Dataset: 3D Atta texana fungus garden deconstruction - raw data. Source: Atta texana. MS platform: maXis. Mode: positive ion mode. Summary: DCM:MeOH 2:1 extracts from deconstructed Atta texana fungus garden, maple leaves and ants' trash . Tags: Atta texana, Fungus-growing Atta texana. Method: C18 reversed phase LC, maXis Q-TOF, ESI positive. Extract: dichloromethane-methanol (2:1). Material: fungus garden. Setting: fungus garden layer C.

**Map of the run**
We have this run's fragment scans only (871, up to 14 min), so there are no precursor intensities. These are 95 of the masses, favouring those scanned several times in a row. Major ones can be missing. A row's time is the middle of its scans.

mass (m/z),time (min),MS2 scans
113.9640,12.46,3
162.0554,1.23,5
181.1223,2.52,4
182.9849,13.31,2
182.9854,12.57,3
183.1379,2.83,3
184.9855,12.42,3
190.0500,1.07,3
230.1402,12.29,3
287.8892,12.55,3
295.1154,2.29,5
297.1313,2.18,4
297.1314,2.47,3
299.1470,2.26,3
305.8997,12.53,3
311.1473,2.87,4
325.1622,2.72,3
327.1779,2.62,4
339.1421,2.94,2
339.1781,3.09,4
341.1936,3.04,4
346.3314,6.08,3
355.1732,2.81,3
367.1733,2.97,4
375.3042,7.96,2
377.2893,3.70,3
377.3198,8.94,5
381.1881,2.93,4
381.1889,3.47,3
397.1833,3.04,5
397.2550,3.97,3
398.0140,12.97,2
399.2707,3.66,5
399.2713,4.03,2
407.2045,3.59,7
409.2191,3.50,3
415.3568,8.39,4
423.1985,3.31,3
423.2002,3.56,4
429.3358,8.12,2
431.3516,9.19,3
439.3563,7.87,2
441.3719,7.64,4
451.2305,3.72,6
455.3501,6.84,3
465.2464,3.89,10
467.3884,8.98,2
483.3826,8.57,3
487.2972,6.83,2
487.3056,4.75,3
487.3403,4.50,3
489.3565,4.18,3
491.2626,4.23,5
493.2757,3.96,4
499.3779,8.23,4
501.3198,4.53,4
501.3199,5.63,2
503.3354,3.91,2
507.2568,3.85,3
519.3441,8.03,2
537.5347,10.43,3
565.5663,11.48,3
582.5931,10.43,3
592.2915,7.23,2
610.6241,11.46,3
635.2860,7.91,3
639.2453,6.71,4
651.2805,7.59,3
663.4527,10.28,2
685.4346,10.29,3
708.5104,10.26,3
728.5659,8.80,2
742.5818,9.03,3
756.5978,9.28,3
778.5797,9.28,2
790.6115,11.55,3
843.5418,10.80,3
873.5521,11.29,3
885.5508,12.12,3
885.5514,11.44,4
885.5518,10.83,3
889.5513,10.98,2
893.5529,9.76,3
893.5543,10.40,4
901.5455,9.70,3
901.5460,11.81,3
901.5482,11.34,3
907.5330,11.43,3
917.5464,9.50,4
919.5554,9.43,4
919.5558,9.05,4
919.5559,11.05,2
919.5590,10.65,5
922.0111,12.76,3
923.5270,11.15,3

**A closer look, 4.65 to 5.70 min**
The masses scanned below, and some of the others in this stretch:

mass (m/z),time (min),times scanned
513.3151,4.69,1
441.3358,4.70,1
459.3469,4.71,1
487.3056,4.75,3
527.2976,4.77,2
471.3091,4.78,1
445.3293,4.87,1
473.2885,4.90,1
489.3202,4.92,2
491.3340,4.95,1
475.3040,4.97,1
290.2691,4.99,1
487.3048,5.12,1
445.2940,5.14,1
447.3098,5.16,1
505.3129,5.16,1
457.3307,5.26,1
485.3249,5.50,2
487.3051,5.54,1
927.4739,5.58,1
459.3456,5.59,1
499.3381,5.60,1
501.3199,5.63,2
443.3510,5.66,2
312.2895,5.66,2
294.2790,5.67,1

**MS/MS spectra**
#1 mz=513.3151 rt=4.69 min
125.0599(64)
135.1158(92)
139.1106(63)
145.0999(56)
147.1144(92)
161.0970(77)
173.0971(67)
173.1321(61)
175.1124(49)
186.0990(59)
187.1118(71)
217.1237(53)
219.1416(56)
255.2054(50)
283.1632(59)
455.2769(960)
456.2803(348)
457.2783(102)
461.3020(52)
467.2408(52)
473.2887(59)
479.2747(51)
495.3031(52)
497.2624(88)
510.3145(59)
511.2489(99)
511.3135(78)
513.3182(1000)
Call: Best ion formula, uncertain: C29H46NaO6+. A better scan would help confirm this. (p = 0.75).
Peak formulas, by exact mass:
  125.0599 C7H9O2+
  135.1158 C10H15+
  139.1106 C9H15O+
  173.1321 C13H17+
  175.1124 C12H15O+
  187.1118 C13H15O+

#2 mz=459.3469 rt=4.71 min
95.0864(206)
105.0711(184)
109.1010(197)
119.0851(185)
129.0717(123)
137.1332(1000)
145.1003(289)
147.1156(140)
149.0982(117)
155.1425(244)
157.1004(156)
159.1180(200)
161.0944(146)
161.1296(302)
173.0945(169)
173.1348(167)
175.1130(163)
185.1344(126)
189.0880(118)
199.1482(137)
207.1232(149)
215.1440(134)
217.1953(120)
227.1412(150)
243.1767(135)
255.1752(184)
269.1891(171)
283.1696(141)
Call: The ion is C29H47O4+.

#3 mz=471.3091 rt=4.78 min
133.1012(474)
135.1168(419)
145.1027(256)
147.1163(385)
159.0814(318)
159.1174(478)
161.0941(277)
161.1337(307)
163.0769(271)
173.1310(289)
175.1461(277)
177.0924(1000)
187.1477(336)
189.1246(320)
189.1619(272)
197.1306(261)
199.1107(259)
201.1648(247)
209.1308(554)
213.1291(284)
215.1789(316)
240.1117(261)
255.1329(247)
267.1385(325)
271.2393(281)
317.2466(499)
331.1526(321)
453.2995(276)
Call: Best ion formula, uncertain: C29H43O5+.

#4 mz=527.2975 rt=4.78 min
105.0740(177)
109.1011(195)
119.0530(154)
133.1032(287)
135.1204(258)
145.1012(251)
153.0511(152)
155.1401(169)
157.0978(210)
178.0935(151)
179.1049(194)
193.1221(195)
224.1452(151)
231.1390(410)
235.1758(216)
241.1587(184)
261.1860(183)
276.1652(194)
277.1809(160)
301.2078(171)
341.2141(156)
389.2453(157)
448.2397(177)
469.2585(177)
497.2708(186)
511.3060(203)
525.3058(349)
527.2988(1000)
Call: Best ion formula, uncertain: C29H44NaO7+. A better scan would help confirm this.

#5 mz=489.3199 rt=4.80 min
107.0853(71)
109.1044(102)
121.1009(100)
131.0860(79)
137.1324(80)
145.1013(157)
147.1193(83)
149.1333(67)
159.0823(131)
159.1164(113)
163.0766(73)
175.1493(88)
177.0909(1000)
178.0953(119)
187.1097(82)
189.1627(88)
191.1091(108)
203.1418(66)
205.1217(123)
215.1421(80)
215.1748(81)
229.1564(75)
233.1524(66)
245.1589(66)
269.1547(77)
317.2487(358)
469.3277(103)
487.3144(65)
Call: Best ion formula, uncertain: C29H45O6+. A better scan would help confirm this. (p = 0.82).
Peak formulas, by exact mass:
  107.0853 C8H11+
  121.1009 C9H13+
  131.0860 C10H11+
  137.1324 C10H17+
  145.1013 C11H13+
  149.1333 C11H17+
  159.1164 C12H15+
  177.0909 C11H13O2+
  189.1627 C14H21+
  203.1418 C14H19O+
  205.1217 C13H17O2+
  215.1421 C15H19O+
  233.1524 C15H21O2+
  269.1547 C18H21O2+
  317.2487 C21H33O2+ loss of C8H12O4

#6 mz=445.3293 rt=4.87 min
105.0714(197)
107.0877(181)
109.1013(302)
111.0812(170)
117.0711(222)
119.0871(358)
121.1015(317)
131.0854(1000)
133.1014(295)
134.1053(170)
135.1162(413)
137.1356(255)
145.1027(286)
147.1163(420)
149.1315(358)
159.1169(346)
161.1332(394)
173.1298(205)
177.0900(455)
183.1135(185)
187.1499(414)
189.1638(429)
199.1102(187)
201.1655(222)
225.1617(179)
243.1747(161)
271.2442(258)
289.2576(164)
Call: Best ion formula, uncertain: C28H45O4+. (p = 0.84).
Peak formulas, by exact mass:
  109.1013 C8H13+
  111.0812 C7H11O+
  121.1015 C9H13+
  131.0854 C10H11+
  133.1014 C10H13+
  135.1162 C10H15+
  147.1163 C11H15+
  149.1315 C11H17+
  159.1169 C12H15+
  161.1332 C12H17+
  177.0900 C11H13O2+
  189.1638 C14H21+
  243.1747 C17H23O+

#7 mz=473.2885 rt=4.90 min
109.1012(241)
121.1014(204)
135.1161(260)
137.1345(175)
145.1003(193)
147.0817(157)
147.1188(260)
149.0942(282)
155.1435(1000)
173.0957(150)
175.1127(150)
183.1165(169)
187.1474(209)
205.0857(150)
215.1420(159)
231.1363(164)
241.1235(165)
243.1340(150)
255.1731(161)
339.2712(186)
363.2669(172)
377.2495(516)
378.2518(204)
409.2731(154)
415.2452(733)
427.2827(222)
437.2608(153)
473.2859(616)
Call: Losses from the precursor: CH2O2 to 427.2827, CH2O2 + H2O to 409.2731. Low-mass fragments fit 155.1435 C10H19O+, 145.1003 C11H13+, 135.1161 C10H15+, 121.1014 C9H13+, 109.1012 C8H13+.

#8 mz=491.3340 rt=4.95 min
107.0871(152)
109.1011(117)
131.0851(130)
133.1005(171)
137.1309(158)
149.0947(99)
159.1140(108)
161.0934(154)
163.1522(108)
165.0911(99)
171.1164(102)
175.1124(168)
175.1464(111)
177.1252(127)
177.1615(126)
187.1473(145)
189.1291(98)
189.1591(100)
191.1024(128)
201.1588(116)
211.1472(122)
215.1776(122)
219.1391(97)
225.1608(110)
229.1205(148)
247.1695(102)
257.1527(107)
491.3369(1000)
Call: Best ion formula, uncertain: C27H48NaO6+. A better scan would help confirm this. (p = 0.81).
Peak formulas, by exact mass:
  109.1011 C8H13+
  131.0851 C10H11+
  133.1005 C10H13+
  161.0934 C9H14NaO+
  165.0911 C10H13O2+
  171.1164 C13H15+
  175.1124 C12H15O+
  177.1252 C10H18NaO+
  187.1473 C14H19+
  211.1472 C16H19+
  229.1205 C13H18NaO2+
  247.1695 C16H23O2+
  257.1527 C17H21O2+
  491.3369 C27H48NaO6+ (precursor)

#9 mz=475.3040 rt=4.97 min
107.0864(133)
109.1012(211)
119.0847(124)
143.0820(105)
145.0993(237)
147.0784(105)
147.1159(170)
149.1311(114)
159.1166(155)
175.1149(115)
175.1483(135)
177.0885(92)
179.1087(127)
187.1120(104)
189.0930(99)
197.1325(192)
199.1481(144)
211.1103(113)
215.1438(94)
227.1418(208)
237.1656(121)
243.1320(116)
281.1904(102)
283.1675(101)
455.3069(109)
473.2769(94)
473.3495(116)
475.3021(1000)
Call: Ion C28H43O6+, likely [M+H]+ of C28H42O6; structure open.

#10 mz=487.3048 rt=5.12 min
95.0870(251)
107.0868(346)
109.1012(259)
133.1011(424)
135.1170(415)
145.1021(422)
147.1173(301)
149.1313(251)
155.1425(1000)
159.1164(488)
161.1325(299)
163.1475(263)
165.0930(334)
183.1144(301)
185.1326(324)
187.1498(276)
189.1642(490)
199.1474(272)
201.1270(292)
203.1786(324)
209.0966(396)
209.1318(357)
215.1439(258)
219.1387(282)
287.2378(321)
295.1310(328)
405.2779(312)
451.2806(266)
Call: Best ion formula, uncertain: C29H43O6+. A better scan would help confirm this. (p = 0.89).
Peak formulas, by exact mass:
  109.1012 C8H13+
  133.1011 C10H13+
  135.1170 C10H15+
  147.1173 C11H15+
  155.1425 C10H19O+
  159.1164 C12H15+
  161.1325 C12H17+
  163.1475 C12H19+
  185.1326 C14H17+
  189.1642 C14H21+
  199.1474 C15H19+
  201.1270 C14H17O+
  203.1786 C15H23+
  209.0966 C15H13O+
  209.1318 C16H17+
  215.1439 C15H19O+
  219.1387 C14H19O2+
  287.2378 C20H31O+
  405.2779 C28H37O2+

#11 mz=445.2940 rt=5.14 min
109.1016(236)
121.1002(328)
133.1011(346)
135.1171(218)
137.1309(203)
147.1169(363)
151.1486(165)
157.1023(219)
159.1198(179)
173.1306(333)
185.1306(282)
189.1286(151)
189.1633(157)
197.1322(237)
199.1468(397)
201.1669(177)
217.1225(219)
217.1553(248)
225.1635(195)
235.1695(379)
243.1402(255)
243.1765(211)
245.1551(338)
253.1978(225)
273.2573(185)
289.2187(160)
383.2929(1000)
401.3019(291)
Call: The ion is C27H41O5+. (p = 0.98).
Peak formulas, by exact mass:
  109.1016 C8H13+
  121.1002 C9H13+
  133.1011 C10H13+
  135.1171 C10H15+
  147.1169 C11H15+
  151.1486 C11H19+
  189.1633 C14H21+
  197.1322 C15H17+
  217.1225 C14H17O2+
  225.1635 C17H21+
  235.1695 C15H23O2+
  273.2573 C20H33+ loss of C7H8O5
  383.2929 C26H39O2+ loss of CH2O3

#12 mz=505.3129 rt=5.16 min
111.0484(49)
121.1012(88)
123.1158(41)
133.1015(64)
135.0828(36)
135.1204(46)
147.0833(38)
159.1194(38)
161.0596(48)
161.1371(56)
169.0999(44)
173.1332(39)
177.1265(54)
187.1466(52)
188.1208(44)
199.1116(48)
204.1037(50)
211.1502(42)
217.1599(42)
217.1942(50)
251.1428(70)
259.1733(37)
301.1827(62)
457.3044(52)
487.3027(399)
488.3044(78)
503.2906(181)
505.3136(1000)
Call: Best ion formula, uncertain: C27H46NaO7+. (p = 0.87).
Peak formulas, by exact mass:
  121.1012 C9H13+
  123.1158 C9H15+
  133.1015 C10H13+
  161.0596 C10H9O2+
  173.1332 C13H17+
  177.1265 C12H17O+
  199.1116 C14H15O+
  217.1942 C16H25+
  251.1428 C18H19O+
  487.3027 C27H44NaO6+ loss of H2O
  505.3136 C27H46NaO7+ (precursor)

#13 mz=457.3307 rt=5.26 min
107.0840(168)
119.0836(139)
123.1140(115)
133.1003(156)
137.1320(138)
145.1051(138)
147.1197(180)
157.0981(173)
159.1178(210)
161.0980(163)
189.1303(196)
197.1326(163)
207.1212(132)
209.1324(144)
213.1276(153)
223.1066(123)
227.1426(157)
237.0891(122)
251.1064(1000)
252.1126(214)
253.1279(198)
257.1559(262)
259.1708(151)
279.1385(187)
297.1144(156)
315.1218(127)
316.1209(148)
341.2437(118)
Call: The ion is C29H45O4+.

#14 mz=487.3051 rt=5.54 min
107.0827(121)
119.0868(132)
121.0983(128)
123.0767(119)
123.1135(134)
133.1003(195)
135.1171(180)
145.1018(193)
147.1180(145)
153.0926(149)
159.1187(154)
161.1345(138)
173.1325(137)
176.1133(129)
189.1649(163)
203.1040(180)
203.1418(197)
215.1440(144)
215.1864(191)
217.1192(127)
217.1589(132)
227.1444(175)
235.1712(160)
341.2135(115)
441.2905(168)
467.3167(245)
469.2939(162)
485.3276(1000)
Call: The ion is C29H43O6+. Some main peaks are unassigned, so the spectrum may be mixed.

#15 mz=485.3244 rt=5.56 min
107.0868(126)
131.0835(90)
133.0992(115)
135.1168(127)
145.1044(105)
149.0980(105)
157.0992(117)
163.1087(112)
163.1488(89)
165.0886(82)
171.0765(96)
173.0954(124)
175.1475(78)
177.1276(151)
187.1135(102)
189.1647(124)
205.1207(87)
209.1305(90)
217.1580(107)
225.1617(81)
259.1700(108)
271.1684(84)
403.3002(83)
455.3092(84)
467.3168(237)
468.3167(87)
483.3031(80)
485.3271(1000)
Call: The ion is C30H45O5+.

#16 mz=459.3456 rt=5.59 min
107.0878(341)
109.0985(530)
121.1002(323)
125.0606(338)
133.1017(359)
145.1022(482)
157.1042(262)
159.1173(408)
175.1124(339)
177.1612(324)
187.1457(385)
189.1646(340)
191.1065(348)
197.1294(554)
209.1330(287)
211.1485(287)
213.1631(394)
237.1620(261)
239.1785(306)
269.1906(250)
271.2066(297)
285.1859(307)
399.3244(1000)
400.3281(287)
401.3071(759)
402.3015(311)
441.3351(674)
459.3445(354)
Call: Ion C29H47O4+, likely [M+H]+ of C29H46O4; structure open. (p = 0.82). Class: Steroids and steroid derivatives.
Peak formulas, by exact mass:
  121.1002 C9H13+
  125.0606 C7H9O2+
  133.1017 C10H13+
  159.1173 C12H15+
  175.1124 C12H15O+
  189.1646 C14H21+
  191.1065 C12H15O2+
  209.1330 C16H17+
  211.1485 C16H19+
  213.1631 C16H21+
  239.1785 C18H23+
  269.1906 C19H25O+ loss of C10H22O3
  271.2066 C19H27O+ loss of C10H20O3
  285.1859 C19H25O2+ loss of C10H22O2
  399.3244 C27H43O2+ loss of C2H4O2
  441.3351 C29H45O3+ loss of H2O
  459.3445 C29H47O4+ (precursor)

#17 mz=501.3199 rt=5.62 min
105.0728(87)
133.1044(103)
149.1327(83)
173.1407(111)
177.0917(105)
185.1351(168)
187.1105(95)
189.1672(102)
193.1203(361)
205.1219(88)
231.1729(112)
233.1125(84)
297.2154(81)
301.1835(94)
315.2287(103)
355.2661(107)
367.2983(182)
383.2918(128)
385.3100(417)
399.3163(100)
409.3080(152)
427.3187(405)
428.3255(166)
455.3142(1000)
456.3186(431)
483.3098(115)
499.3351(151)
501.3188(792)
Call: The ion is C30H45O6+. A better scan would help confirm this. (p = 0.92).
Peak formulas, by exact mass:
  149.1327 C11H17+
  177.0917 C11H13O2+
  205.1219 C13H17O2+
  367.2983 C26H39O+ loss of C4H6O5
  385.3100 C26H41O2+ loss of C4H4O4
  409.3080 C28H41O2+ loss of C2H4O4
  427.3187 C28H43O3+ loss of C2H2O3
  455.3142 C29H43O4+ loss of CH2O2
  483.3098 C30H43O5+ loss of H2O
  501.3188 C30H45O6+ (precursor)

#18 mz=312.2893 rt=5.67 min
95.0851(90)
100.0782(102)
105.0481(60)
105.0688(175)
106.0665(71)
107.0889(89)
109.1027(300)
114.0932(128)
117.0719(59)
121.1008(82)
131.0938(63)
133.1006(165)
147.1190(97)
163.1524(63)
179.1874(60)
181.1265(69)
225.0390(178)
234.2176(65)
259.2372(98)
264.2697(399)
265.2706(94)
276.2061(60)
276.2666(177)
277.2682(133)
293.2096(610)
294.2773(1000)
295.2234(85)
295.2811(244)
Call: The ion is C19H38NO2+.

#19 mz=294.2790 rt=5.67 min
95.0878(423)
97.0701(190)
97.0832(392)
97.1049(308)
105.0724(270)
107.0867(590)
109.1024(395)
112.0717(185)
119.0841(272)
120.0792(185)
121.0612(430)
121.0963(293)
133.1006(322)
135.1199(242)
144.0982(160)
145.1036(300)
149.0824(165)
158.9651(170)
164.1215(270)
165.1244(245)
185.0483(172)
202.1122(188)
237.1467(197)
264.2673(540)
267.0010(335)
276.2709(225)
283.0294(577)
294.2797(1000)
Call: Best ion formula, uncertain: C19H36NO+.

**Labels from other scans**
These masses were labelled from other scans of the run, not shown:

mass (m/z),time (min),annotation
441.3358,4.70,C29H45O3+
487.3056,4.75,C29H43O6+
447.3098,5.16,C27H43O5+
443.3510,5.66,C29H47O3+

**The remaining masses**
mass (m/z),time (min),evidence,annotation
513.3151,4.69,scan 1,tentatively C29H46NaO6+
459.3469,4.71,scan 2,probably C29H47O4+
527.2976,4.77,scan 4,tentatively C29H44NaO7+
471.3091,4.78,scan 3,tentatively C29H43O5+
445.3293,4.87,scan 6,tentatively C28H45O4+
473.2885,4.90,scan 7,unlabelled
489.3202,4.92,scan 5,tentatively C29H45O6+
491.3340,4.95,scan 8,tentatively C27H48NaO6+
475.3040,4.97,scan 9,probably C28H42O6 [M+H]+
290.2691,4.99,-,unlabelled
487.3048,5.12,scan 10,tentatively C29H43O6+
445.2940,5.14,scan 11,C27H41O5+
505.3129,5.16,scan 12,tentatively C27H46NaO7+
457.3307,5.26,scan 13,probably C29H45O4+
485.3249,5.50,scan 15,probably C30H45O5+
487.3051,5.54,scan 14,probably C29H43O6+ (the spectrum may be mixed)
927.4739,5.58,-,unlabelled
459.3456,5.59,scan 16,probably C29H46O4 [M+H]+
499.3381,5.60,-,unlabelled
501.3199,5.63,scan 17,probably C30H45O6+
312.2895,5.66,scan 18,probably C19H38NO2+
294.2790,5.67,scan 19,tentatively C19H36NO+